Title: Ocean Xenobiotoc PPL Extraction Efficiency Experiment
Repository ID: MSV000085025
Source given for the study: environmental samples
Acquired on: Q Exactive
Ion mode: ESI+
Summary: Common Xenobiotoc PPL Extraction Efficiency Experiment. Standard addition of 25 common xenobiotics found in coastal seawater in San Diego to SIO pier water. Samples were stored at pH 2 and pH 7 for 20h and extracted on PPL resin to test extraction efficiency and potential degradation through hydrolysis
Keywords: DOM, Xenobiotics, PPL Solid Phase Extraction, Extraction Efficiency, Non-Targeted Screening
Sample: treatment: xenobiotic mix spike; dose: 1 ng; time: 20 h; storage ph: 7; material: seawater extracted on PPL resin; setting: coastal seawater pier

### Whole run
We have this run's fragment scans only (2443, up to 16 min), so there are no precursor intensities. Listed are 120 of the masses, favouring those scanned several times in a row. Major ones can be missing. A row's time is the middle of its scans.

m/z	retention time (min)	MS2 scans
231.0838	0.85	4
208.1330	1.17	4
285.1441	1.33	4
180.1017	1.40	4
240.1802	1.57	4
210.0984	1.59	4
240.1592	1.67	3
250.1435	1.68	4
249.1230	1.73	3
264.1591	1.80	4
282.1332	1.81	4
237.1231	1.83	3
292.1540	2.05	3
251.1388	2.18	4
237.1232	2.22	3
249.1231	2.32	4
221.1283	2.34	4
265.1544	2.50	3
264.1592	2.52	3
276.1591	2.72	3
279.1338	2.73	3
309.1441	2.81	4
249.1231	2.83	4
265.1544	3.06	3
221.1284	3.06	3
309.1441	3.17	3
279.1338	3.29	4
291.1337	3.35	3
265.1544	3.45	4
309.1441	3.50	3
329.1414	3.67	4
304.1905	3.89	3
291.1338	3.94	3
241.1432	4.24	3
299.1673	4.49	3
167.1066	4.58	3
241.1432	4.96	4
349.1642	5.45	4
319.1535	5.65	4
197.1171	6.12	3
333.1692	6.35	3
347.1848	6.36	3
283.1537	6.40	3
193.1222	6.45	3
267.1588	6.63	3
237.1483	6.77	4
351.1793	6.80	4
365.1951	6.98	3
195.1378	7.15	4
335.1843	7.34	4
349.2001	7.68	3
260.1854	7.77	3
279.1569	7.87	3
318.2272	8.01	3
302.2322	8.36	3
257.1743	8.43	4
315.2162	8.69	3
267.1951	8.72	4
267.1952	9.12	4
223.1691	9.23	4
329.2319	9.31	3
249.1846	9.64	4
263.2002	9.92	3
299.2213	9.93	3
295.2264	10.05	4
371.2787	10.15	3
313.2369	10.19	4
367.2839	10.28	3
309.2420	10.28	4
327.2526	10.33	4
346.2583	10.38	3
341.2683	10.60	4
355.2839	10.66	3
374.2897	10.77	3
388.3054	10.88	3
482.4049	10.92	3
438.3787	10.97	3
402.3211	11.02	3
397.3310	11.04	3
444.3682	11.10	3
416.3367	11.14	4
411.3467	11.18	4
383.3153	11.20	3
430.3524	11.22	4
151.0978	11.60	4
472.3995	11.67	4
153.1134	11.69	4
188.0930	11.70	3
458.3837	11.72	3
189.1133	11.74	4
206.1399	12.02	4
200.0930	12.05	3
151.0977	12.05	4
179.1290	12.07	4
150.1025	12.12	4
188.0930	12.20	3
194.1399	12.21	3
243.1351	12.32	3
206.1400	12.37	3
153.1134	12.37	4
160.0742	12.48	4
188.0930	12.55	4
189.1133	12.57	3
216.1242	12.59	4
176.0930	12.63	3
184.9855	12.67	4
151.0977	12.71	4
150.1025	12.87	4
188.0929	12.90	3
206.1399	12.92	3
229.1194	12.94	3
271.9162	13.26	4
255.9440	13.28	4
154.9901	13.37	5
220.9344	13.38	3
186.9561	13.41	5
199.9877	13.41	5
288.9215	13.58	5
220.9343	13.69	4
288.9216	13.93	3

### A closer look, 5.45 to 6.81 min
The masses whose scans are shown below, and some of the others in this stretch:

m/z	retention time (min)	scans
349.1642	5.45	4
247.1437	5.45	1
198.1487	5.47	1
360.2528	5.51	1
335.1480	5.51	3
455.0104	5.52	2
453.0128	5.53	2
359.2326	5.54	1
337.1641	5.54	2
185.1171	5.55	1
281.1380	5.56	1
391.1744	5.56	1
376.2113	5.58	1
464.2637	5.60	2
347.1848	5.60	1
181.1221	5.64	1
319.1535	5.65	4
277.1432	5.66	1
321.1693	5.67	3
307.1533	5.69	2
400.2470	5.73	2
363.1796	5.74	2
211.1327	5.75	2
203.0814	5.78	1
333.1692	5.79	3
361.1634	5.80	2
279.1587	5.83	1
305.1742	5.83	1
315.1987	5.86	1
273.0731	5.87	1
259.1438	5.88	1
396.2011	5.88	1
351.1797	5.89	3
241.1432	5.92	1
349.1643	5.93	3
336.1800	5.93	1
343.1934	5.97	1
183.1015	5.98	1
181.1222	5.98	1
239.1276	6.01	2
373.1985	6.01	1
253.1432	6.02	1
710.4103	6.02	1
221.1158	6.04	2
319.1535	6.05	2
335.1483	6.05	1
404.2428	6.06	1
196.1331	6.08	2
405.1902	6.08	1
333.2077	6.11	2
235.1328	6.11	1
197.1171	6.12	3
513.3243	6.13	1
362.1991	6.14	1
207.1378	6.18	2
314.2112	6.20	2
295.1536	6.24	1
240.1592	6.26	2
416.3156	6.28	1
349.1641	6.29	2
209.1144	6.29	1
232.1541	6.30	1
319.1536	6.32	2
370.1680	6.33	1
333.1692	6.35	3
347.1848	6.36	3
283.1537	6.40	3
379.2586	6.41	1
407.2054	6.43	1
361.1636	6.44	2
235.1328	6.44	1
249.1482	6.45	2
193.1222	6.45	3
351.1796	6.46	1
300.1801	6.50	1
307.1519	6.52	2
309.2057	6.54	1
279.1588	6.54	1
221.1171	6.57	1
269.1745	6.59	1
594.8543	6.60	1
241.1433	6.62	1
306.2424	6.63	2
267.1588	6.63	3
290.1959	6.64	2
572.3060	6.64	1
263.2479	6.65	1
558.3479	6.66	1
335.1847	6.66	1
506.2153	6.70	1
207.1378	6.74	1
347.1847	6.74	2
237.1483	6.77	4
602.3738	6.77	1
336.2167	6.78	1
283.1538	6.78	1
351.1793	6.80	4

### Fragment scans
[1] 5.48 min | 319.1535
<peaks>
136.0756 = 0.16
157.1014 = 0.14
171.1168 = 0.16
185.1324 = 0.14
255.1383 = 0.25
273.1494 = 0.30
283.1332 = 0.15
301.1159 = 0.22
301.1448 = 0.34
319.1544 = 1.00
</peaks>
The ion is C18H23O5+. (p = 0.99).
Peaks: 157.1014: C12H13+; 171.1168: C13H15+; 185.1324: C14H17+; 255.1383: C17H19O2+ (loss of CH2O2 + H2O); 273.1494: C17H21O3+ (loss of CH2O2); 283.1332: C18H19O3+ (loss of 2 H2O); 301.1448: C18H21O4+ (loss of H2O); 319.1544: C18H23O5+ precursor

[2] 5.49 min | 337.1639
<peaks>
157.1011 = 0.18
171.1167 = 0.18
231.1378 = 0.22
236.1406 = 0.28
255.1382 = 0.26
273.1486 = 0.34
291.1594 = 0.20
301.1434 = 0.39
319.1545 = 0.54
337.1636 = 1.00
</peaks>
Ion C18H25O6+, likely [M+H]+ of C18H24O6; structure open. (p = 0.90).
Peaks: 157.1011: C12H13+; 171.1167: C13H15+; 231.1378: C15H19O2+; 236.1406: C14H20O3+•; 255.1382: C17H19O2+; 273.1486: C17H21O3+ (loss of CH2O2 + H2O); 291.1594: C17H23O4+ (loss of CH2O2); 301.1434: C18H21O4+ (loss of 2 H2O); 319.1545: C18H23O5+ (loss of H2O); 337.1636: C18H25O6+ precursor

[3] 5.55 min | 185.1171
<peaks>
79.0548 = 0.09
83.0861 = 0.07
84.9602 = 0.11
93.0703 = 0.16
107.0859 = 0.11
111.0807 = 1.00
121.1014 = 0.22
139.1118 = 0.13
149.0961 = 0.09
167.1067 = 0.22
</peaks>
Ion C10H17O3+, likely [M+H]+ of C10H16O3; structure open. (p = 0.75).
Peaks: 79.0548: C6H7+; 83.0861: C6H11+; 93.0703: C7H9+ (loss of C3H8O3); 107.0859: C8H11+ (loss of C2H6O3); 111.0807: C7H11O+ (loss of C3H6O2); 139.1118: C9H15O+ (loss of CH2O2); 149.0961: C10H13O+ (loss of 2 H2O); 167.1067: C10H15O2+ (loss of H2O)

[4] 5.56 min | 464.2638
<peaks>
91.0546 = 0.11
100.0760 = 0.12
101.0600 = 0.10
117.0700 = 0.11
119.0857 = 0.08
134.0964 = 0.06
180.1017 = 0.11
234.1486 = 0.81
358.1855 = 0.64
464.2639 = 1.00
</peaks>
The ion is C25H38NO7+. (p = 0.93).
Peaks: 91.0546: C7H7+; 100.0760: C5H10NO+; 101.0600: C5H9O2+; 117.0700: C9H9+; 119.0857: C9H11+; 134.0964: C9H12N+; 180.1017: C10H14NO2+; 234.1486: C14H20NO2+; 464.2639: C25H38NO7+ precursor

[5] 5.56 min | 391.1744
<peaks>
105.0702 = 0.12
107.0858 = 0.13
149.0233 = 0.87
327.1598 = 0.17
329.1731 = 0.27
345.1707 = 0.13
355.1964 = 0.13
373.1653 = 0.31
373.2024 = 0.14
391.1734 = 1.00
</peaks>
Losses from the precursor: H2O to 373.1653, CH2O2 to 345.1707, CH2O2 + H2O to 327.1598. Small ions: 149.0233 C8H5O3+, 107.0858 C8H11+, 105.0702 C8H9+. Commonly read as 149.0233 (phthalate), though other structures fit. No confident formula. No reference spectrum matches.

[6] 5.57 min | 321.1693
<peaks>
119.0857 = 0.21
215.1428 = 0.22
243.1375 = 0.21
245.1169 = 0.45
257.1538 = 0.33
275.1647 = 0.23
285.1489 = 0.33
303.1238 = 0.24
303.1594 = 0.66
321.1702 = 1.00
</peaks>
The ion is C18H25O5+. (p = 0.99).
Peaks: 119.0857: C9H11+; 215.1428: C15H19O+; 243.1375: C16H19O2+ (loss of C2H6O3); 245.1169: C15H17O3+ (loss of C3H8O2); 257.1538: C17H21O2+ (loss of CH2O2 + H2O); 275.1647: C17H23O3+ (loss of CH2O2); 285.1489: C18H21O3+ (loss of 2 H2O); 303.1594: C18H23O4+ (loss of H2O); 321.1702: C18H25O5+ precursor

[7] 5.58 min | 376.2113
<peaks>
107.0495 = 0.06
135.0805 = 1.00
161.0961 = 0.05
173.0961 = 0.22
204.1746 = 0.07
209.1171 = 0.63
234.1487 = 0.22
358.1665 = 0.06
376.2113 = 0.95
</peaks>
The ion is C21H30NO5+. (p = 1.00). Class: Benzene and substituted derivatives.
Peaks: 107.0495: C7H7O+; 135.0805: C9H11O+; 161.0961: C11H13O+; 173.0961: C12H13O+; 204.1746: C14H22N+; 209.1171: C12H17O3+; 234.1487: C14H20NO2+; 376.2113: C21H30NO5+ precursor

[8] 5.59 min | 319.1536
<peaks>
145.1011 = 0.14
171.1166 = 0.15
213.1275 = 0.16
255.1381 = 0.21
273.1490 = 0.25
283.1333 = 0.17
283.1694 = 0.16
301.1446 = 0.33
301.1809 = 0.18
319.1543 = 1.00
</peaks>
The ion is C18H23O5+. (p = 1.00).
Peaks: 171.1166: C13H15+; 213.1275: C15H17O+; 255.1381: C17H19O2+ (loss of CH2O2 + H2O); 273.1490: C17H21O3+ (loss of CH2O2); 283.1333: C18H19O3+ (loss of 2 H2O); 301.1446: C18H21O4+ (loss of H2O); 319.1543: C18H23O5+ precursor

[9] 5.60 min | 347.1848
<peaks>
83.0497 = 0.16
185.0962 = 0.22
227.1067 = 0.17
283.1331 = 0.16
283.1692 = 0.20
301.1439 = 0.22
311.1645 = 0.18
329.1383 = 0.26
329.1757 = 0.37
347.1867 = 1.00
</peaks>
The ion is C20H27O5+. (p = 1.00).
Peaks: 83.0497: C5H7O+; 185.0962: C13H13O+; 227.1067: C15H15O2+; 283.1331: C18H19O3+; 283.1692: C19H23O2+ (loss of CH2O2 + H2O); 301.1439: C18H21O4+ (loss of C2H6O); 311.1645: C20H23O3+ (loss of 2 H2O); 329.1757: C20H25O4+ (loss of H2O); 347.1867: C20H27O5+ precursor

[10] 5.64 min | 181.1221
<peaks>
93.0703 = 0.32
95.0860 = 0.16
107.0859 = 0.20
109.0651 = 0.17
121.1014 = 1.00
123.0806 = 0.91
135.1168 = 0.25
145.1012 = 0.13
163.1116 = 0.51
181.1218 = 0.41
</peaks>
The ion is C11H17O2+. (p = 1.00).
Peaks: 93.0703: C7H9+ (loss of C4H8O2); 95.0860: C7H11+ (loss of C4H6O2); 107.0859: C8H11+ (loss of C3H6O2); 109.0651: C7H9O+ (loss of C4H8O); 135.1168: C10H15+ (loss of CH2O2); 163.1116: C11H15O+ (loss of H2O); 181.1218: C11H17O2+ precursor

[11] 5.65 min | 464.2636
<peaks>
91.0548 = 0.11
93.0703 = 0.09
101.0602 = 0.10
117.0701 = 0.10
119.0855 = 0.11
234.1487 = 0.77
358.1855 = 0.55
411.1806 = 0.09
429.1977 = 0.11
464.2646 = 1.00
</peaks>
The ion is C25H38NO7+. A better scan would help confirm this. (p = 0.91).
Peaks: 91.0548: C7H7+; 93.0703: C7H9+; 101.0602: C5H9O2+; 117.0701: C9H9+; 119.0855: C9H11+; 234.1487: C14H20NO2+; 464.2646: C25H38NO7+ precursor

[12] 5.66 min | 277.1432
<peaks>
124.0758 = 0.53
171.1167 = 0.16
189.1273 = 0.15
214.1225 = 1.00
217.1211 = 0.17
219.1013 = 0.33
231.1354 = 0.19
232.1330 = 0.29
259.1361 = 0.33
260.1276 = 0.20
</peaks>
Small ions: 171.1167 C13H15+, 124.0758 C7H10NO+. No confident formula. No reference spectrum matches.

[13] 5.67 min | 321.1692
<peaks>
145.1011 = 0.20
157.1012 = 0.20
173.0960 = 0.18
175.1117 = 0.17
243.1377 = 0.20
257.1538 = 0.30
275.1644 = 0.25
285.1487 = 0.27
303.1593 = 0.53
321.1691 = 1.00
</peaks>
The ion is C18H25O5+. (p = 1.00).
Peaks: 157.1012: C12H13+; 173.0960: C12H13O+; 175.1117: C12H15O+; 243.1377: C16H19O2+ (loss of C2H6O3); 257.1538: C17H21O2+ (loss of CH2O2 + H2O); 275.1644: C17H23O3+ (loss of CH2O2); 285.1487: C18H21O3+ (loss of 2 H2O); 303.1593: C18H23O4+ (loss of H2O); 321.1691: C18H25O5+ precursor

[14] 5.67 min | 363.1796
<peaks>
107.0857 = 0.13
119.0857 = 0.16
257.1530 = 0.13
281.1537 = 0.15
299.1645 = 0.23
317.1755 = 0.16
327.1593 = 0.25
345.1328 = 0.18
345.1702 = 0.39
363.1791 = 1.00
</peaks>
Ion C20H27O6+, likely [M+H]+ of C20H26O6; structure open. (p = 0.91).
Peaks: 107.0857: C8H11+; 119.0857: C9H11+; 281.1537: C19H21O2+; 299.1645: C19H23O3+ (loss of CH2O2 + H2O); 317.1755: C19H25O4+ (loss of CH2O2); 327.1593: C20H23O4+ (loss of 2 H2O); 345.1702: C20H25O5+ (loss of H2O); 363.1791: C20H27O6+ precursor

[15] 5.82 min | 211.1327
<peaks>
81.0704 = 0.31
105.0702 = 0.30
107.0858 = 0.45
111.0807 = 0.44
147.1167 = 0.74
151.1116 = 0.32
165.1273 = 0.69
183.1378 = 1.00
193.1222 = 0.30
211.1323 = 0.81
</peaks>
The ion is C12H19O3+. (p = 1.00).
Peaks: 81.0704: C6H9+; 105.0702: C8H9+; 107.0858: C8H11+; 111.0807: C7H11O+; 147.1167: C11H15+ (loss of CH2O2 + H2O); 151.1116: C10H15O+ (loss of C2H4O2); 165.1273: C11H17O+ (loss of CH2O2); 183.1378: C11H19O2+ (loss of CO); 193.1222: C12H17O2+ (loss of H2O); 211.1323: C12H19O3+ precursor

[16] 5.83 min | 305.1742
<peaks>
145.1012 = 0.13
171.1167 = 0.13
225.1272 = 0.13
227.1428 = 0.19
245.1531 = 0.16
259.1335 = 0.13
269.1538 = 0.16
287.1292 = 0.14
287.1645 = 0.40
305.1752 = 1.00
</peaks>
The ion is C18H25O4+. (p = 1.00).
Peaks: 171.1167: C13H15+; 225.1272: C16H17O+; 227.1428: C16H19O+ (loss of C2H6O3); 245.1531: C16H21O2+ (loss of C2H4O2); 259.1335: C16H19O3+ (loss of C2H6O); 269.1538: C18H21O2+ (loss of 2 H2O); 287.1645: C18H23O3+ (loss of H2O); 305.1752: C18H25O4+ precursor

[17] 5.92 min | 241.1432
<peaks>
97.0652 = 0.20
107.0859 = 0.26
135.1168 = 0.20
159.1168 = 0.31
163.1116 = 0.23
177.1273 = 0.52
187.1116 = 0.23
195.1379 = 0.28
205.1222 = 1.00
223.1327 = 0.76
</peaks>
The ion is C13H21O4+. (p = 1.00).
Peaks: 97.0652: C6H9O+; 107.0859: C8H11+; 135.1168: C10H15+; 159.1168: C12H15+; 163.1116: C11H15O+ (loss of C2H6O3); 177.1273: C12H17O+ (loss of CH2O2 + H2O); 187.1116: C13H15O+ (loss of 3 H2O); 195.1379: C12H19O2+ (loss of CH2O2); 205.1222: C13H17O2+ (loss of 2 H2O); 223.1327: C13H19O3+ (loss of H2O)

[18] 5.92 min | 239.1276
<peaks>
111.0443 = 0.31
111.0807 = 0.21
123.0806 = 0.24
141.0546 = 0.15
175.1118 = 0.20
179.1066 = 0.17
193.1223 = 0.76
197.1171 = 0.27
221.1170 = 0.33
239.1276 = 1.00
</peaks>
Ion C13H19O4+, likely [M+H]+ of C13H18O4; structure open. (p = 0.85).
Peaks: 111.0443: C6H7O2+; 111.0807: C7H11O+; 141.0546: C7H9O3+ (loss of C6H10O); 175.1118: C12H15O+ (loss of CH2O2 + H2O); 179.1066: C11H15O2+ (loss of C2H4O2); 193.1223: C12H17O2+ (loss of CH2O2); 197.1171: C11H17O3+ (loss of C2H2O); 221.1170: C13H17O3+ (loss of H2O); 239.1276: C13H19O4+ precursor

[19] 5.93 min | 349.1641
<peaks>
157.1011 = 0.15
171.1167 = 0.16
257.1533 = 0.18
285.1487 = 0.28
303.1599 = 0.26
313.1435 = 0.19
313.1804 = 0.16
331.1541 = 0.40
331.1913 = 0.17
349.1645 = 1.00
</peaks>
The ion is C19H25O6+. (p = 1.00).
Peaks: 157.1011: C12H13+; 171.1167: C13H15+; 257.1533: C17H21O2+ (loss of C2H4O4); 285.1487: C18H21O3+ (loss of CH2O2 + H2O); 303.1599: C18H23O4+ (loss of CH2O2); 313.1435: C19H21O4+ (loss of 2 H2O); 331.1541: C19H23O5+ (loss of H2O); 349.1645: C19H25O6+ precursor

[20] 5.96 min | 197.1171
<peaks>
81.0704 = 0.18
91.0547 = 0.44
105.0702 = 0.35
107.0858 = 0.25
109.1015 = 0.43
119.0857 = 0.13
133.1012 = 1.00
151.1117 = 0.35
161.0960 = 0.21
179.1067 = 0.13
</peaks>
The ion is C11H17O3+. (p = 1.00).
Peaks: 81.0704: C6H9+; 91.0547: C7H7+; 105.0702: C8H9+ (loss of C3H8O3); 107.0858: C8H11+ (loss of C3H6O3); 109.1015: C8H13+ (loss of C3H4O3); 119.0857: C9H11+ (loss of C2H6O3); 151.1117: C10H15O+ (loss of CH2O2); 161.0960: C11H13O+ (loss of 2 H2O); 179.1067: C11H15O2+ (loss of H2O)

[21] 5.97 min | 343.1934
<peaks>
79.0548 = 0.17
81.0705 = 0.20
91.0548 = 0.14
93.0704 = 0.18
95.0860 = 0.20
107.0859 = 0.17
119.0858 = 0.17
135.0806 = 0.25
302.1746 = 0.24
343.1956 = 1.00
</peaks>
Small ions: 135.0806 C9H11O+, 119.0858 C9H11+, 107.0859 C8H11+, 95.0860 C7H11+, 93.0704 C7H9+, 91.0548 C7H7+, 79.0548 C6H7+. Commonly read as 91.0548 (benzyl or tropylium), though other structures fit. No confident formula. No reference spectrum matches.

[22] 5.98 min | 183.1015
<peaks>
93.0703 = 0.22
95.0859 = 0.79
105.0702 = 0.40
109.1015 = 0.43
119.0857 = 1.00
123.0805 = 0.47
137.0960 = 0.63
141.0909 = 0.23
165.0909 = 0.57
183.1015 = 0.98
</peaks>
The ion is C10H15O3+. (p = 1.00).
Peaks: 93.0703: C7H9+ (loss of C3H6O3); 95.0859: C7H11+ (loss of C3H4O3); 105.0702: C8H9+ (loss of C2H6O3); 109.1015: C8H13+ (loss of C2H2O3); 119.0857: C9H11+ (loss of CH2O2 + H2O); 137.0960: C9H13O+ (loss of CH2O2); 141.0909: C8H13O2+ (loss of C2H2O); 165.0909: C10H13O2+ (loss of H2O); 183.1015: C10H15O3+ precursor

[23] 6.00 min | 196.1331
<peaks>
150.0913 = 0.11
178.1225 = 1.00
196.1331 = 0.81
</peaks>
The ion is C11H18NO2+. (p = 1.00).
Peaks: 150.0913: C9H12NO+ (loss of C2H6O); 178.1225: C11H16NO+ (loss of H2O); 196.1331: C11H18NO2+ precursor

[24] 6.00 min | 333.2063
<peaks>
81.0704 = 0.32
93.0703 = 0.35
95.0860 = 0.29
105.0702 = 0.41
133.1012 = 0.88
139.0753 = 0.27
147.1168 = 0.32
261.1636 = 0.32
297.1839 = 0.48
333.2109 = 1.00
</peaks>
Small ions: 147.1168 C11H15+, 105.0702 C8H9+, 95.0860 C7H11+, 93.0703 C7H9+, 81.0704 C6H9+. No confident formula. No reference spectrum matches.

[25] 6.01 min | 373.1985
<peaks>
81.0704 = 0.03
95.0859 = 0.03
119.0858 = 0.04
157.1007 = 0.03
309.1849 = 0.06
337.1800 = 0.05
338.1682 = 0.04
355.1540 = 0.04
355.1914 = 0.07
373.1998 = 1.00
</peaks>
Tentative composition C20H30NaO5+. (p = 0.69).
Peaks: 81.0704: C6H9+; 95.0859: C7H11+; 119.0858: C9H11+; 157.1007: C12H13+; 373.1998: C20H30NaO5+ precursor

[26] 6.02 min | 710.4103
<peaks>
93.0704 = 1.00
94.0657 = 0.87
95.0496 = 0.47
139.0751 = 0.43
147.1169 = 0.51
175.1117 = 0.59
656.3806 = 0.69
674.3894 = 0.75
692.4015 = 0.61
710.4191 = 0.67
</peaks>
Losses from the precursor: H2O to 692.4015, 3 H2O to 656.3806. Candidate ion formulas, none certain: C37H60NO12+ 0.89. If C37H60NO12+: fragment formulas: 692.4015 C37H58NO11+, 674.3894 C37H56NO10+, 656.3806 C37H54NO9+, 175.1117 C12H15O+, 147.1169 C11H15+, 139.0751 C8H11O2+, 95.0496 C6H7O+, 94.0657 C6H8N+, 93.0704 C7H9+. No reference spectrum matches.

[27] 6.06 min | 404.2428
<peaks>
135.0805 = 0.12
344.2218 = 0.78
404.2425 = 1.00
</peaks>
Ion C23H34NO5+, likely [M+H]+ of C23H33NO5; structure open. (p = 0.94).
Peaks: 135.0805: C9H11O+; 344.2218: C21H30NO3+ (loss of C2H4O2); 404.2425: C23H34NO5+ precursor

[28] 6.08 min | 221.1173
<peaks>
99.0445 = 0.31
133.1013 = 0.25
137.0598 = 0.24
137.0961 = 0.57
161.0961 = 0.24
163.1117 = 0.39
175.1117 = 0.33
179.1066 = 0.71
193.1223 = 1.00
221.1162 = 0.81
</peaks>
The ion is C13H17O3+. (p = 1.00).
Peaks: 99.0445: C5H7O2+; 137.0598: C8H9O2+ (loss of C5H8O); 137.0961: C9H13O+ (loss of C4H4O2); 161.0961: C11H13O+ (loss of C2H4O2); 163.1117: C11H15O+ (loss of C2H2O2); 175.1117: C12H15O+ (loss of CH2O2); 179.1066: C11H15O2+ (loss of C2H2O); 193.1223: C12H17O2+ (loss of CO); 221.1162: C13H17O3+ precursor

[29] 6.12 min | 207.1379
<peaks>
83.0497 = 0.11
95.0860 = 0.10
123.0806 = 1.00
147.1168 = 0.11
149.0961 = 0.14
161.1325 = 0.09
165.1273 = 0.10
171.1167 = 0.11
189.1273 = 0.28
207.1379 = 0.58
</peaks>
The ion is C13H19O2+. (p = 1.00).
Peaks: 83.0497: C5H7O+; 95.0860: C7H11+; 147.1168: C11H15+ (loss of C2H4O2); 149.0961: C10H13O+ (loss of C3H6O); 161.1325: C12H17+ (loss of CH2O2); 165.1273: C11H17O+ (loss of C2H2O); 171.1167: C13H15+ (loss of 2 H2O); 189.1273: C13H17O+ (loss of H2O); 207.1379: C13H19O2+ precursor

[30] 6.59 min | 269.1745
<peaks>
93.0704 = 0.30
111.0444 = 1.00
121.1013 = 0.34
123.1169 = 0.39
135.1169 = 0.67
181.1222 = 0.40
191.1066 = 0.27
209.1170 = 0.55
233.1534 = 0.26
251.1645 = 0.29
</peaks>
Ion C15H25O4+, likely [M+H]+ of C15H24O4; structure open. (p = 0.72).
Peaks: 93.0704: C7H9+; 111.0444: C6H7O2+; 123.1169: C9H15+; 135.1169: C10H15+; 181.1222: C11H17O2+ (loss of C4H8O2); 191.1066: C12H15O2+; 209.1170: C12H17O3+ (loss of C3H8O); 233.1534: C15H21O2+ (loss of 2 H2O); 251.1645: C15H23O3+ (loss of H2O)

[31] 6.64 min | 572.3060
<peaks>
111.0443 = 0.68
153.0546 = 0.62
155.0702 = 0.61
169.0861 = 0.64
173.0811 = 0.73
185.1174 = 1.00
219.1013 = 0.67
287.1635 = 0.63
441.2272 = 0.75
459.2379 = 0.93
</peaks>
Ion C28H46NO11+, likely [M+NH4]+ of C28H42O11; structure open. (p = 0.88).
Peaks: 111.0443: C6H7O2+; 153.0546: C8H9O3+; 155.0702: C8H11O3+; 169.0861: C9H13O3+; 173.0811: C8H13O4+; 185.1174: C10H17O3+; 219.1013: C13H15O3+; 441.2272: C26H33O6+; 459.2379: C26H35O7+

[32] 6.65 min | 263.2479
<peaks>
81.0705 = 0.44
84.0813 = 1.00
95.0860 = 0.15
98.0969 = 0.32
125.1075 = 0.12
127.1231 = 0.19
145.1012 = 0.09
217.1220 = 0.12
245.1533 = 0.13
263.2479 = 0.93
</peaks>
The ion is C17H31N2+. (p = 0.99).
Peaks: 81.0705: C6H9+; 84.0813: C5H10N+; 95.0860: C7H11+; 98.0969: C6H12N+; 125.1075: C7H13N2+; 127.1231: C7H15N2+; 263.2479: C17H31N2+ precursor

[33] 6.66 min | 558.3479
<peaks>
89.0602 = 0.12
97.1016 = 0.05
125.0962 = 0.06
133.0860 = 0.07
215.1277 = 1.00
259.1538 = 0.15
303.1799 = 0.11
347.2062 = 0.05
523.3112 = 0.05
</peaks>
Ion C25H52NO12+, likely [M+NH4]+ of C25H48O12; structure open. (p = 1.00).
Ranked candidates for C25H48O12 [M+NH4]+: O=C(O)CCCCCCCC(=O)OCCOCCOCCOCCOCCOCCOCCOCCO (in silico), p=0.13; O=C(CCCCCCCC(=O)OCCOCCOCCOCCO)OCCOCCOCCOCCO (in silico), p=0.09; not listed, p=0.78
Peaks: 89.0602: C4H9O2+; 97.1016: C7H13+; 125.0962: C8H13O+; 215.1277: C11H19O4+; 259.1538: C13H23O5+; 303.1799: C15H27O6+; 523.3112: C25H47O11+ (loss of H2O + NH3)

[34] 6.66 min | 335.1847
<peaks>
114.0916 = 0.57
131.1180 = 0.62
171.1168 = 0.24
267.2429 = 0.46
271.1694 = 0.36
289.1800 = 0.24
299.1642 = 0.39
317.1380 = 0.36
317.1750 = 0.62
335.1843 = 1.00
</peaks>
The ion is C19H27O5+. (p = 1.00).
Peaks: 171.1168: C13H15+; 271.1694: C18H23O2+ (loss of CH2O2 + H2O); 289.1800: C18H25O3+ (loss of CH2O2); 299.1642: C19H23O3+ (loss of 2 H2O); 317.1750: C19H25O4+ (loss of H2O); 335.1843: C19H27O5+ precursor

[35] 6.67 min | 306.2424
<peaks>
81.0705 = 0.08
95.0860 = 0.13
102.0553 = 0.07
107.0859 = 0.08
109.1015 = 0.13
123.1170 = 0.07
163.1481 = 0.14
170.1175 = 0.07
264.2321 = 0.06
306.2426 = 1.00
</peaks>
The ion is C19H32NO2+. (p = 0.99).
Peaks: 81.0705: C6H9+; 95.0860: C7H11+; 102.0553: C4H8NO2+; 107.0859: C8H11+; 109.1015: C8H13+; 123.1170: C9H15+; 163.1481: C12H19+; 170.1175: C9H16NO2+; 264.2321: C17H30NO+ (loss of C2H2O); 306.2426: C19H32NO2+ precursor

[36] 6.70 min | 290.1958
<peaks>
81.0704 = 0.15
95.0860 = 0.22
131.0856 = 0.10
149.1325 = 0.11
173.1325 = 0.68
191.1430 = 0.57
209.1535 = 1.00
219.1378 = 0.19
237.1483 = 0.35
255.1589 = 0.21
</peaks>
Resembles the [M+NH4]+ spectrum of 4-Oxododecanedioic acid (O=C(O)CCCCCCCC(=O)CCC(=O)O, m/z 262.1649); the precursor differs by +C2H4. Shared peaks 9, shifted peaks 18. That gives C14H24O5 ([M+NH4]+). Treat the relationship as a lead only.
Peaks: 95.0860: C7H11+; 149.1325: C11H17+; 173.1325: C13H17+; 191.1430: C13H19O+; 209.1535: C13H21O2+; 219.1378: C14H19O2+; 237.1483: C14H21O3+ (loss of 2 H2O + NH3); 255.1589: C14H23O4+ (loss of H2O + NH3)

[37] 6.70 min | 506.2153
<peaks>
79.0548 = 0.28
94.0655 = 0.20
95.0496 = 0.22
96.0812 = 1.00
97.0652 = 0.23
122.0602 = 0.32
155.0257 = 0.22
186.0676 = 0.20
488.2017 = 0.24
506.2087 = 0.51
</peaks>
Small ions: 122.0602 C7H8NO+, 97.0652 C6H9O+, 96.0812 C6H10N+, 95.0496 C6H7O+, 94.0655 C6H8N+, 79.0548 C6H7+. Candidate ion formulas, none certain: C22H37NO10P+ 0.37. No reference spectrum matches.

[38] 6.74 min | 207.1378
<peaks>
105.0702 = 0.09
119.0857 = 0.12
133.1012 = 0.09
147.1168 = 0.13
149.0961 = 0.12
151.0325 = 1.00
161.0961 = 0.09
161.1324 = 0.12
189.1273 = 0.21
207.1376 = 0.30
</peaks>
The ion is C13H19O2+.

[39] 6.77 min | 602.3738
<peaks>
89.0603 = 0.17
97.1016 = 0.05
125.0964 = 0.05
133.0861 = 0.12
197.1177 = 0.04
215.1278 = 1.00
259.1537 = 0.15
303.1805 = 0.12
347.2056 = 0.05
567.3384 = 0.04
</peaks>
Ion C27H56NO13+, likely [M+NH4]+ of C27H52O13; structure open. (p = 0.97).
Ranked candidates for C27H52O13 [M+NH4]+: O=C(O)CCCCCCCC(=O)OCCOCCOCCOCCOCCOCCOCCOCCOCCO (in silico), p=0.15; O=C(CCCCCCCC(=O)OCCOCCOCCOCCOCCO)OCCOCCOCCOCCO (in silico), p=0.07; not listed, p=0.78
Peaks: 89.0603: C4H9O2+; 97.1016: C7H13+; 125.0964: C8H13O+; 197.1177: C11H17O3+; 215.1278: C11H19O4+; 259.1537: C13H23O5+; 303.1805: C15H27O6+; 567.3384: C27H51O12+ (loss of H2O + NH3)

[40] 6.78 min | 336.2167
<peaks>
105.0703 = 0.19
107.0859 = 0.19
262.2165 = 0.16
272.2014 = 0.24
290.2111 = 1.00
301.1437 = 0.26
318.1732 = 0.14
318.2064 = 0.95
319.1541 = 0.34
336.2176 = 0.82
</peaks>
The ion is C19H30NO4+. (p = 1.00).
Peaks: 105.0703: C8H9+; 107.0859: C8H11+; 262.2165: C17H28NO+ (loss of C2H2O3); 272.2014: C18H26NO+ (loss of CH2O2 + H2O); 290.2111: C18H28NO2+ (loss of CH2O2); 318.2064: C19H28NO3+ (loss of H2O); 336.2176: C19H30NO4+ precursor

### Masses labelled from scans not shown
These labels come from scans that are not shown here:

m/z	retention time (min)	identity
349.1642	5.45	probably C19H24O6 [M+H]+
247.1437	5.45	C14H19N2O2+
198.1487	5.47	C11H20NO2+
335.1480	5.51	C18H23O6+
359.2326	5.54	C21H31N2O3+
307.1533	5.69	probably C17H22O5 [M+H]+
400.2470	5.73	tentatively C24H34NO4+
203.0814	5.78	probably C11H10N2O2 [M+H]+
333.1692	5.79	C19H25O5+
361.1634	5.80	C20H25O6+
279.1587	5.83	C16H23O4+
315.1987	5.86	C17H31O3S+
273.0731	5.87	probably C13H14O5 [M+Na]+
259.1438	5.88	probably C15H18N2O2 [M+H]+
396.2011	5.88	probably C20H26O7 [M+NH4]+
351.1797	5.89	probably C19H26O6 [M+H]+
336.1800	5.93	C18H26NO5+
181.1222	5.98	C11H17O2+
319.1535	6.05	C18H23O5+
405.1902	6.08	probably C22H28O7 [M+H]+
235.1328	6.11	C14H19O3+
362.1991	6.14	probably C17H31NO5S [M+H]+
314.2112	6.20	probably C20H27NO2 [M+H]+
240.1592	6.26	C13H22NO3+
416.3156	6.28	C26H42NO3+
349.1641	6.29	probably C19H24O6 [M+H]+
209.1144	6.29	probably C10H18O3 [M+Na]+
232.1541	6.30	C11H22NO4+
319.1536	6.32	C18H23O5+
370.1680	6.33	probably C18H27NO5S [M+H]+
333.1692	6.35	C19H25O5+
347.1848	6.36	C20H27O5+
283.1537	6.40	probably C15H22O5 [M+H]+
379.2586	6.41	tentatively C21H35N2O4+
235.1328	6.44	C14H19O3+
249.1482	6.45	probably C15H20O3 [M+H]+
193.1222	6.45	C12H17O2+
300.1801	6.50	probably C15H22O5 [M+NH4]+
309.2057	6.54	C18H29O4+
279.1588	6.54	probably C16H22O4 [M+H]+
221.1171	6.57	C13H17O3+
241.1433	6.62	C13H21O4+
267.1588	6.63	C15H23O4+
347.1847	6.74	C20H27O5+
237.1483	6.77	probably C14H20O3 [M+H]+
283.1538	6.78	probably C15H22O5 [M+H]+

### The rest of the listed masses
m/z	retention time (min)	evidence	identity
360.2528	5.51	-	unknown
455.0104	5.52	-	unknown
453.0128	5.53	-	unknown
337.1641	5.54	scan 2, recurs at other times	probably C18H24O6 [M+H]+ (perhaps background, or a peak's tail)
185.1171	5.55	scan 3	probably C10H16O3 [M+H]+
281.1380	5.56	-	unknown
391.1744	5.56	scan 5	unknown
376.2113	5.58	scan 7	C21H30NO5+
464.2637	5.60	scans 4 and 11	C25H38NO7+
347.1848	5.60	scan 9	C20H27O5+
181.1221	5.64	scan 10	C11H17O2+
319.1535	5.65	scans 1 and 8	C18H23O5+
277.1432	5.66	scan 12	unknown
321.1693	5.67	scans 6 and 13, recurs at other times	C18H25O5+ (perhaps background, or a peak's tail)
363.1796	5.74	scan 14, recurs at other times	probably C20H26O6 [M+H]+ (perhaps background, or a peak's tail)
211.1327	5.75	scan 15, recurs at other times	C12H19O3+ (perhaps background, or a peak's tail)
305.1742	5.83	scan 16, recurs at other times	C18H25O4+ (perhaps background, or a peak's tail)
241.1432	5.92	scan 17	C13H21O4+
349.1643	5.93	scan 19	C19H25O6+
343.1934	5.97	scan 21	unknown
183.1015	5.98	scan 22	C10H15O3+
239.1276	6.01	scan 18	probably C13H18O4 [M+H]+
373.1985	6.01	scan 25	tentatively C20H30NaO5+
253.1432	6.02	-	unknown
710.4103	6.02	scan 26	unknown
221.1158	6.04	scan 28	C13H17O3+
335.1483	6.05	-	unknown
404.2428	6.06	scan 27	probably C23H33NO5 [M+H]+
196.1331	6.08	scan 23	C11H18NO2+
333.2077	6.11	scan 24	unknown
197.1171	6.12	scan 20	C11H17O3+
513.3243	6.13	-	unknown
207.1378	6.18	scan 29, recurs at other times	C13H19O2+ (perhaps background, or a peak's tail)
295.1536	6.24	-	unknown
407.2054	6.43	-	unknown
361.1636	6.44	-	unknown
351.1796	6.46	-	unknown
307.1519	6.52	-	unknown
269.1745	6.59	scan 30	probably C15H24O4 [M+H]+
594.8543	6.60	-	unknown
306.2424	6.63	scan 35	C19H32NO2+
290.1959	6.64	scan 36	probably C14H24O5 [M+NH4]+
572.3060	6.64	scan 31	probably C28H42O11 [M+NH4]+
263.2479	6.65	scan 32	C17H31N2+
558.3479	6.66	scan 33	probably C25H48O12 [M+NH4]+
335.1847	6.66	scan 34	C19H27O5+
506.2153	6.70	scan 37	unknown
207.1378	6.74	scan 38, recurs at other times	probably C13H19O2+ (perhaps background, or a peak's tail)
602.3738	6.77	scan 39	probably C27H52O13 [M+NH4]+
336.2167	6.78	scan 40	C19H30NO4+
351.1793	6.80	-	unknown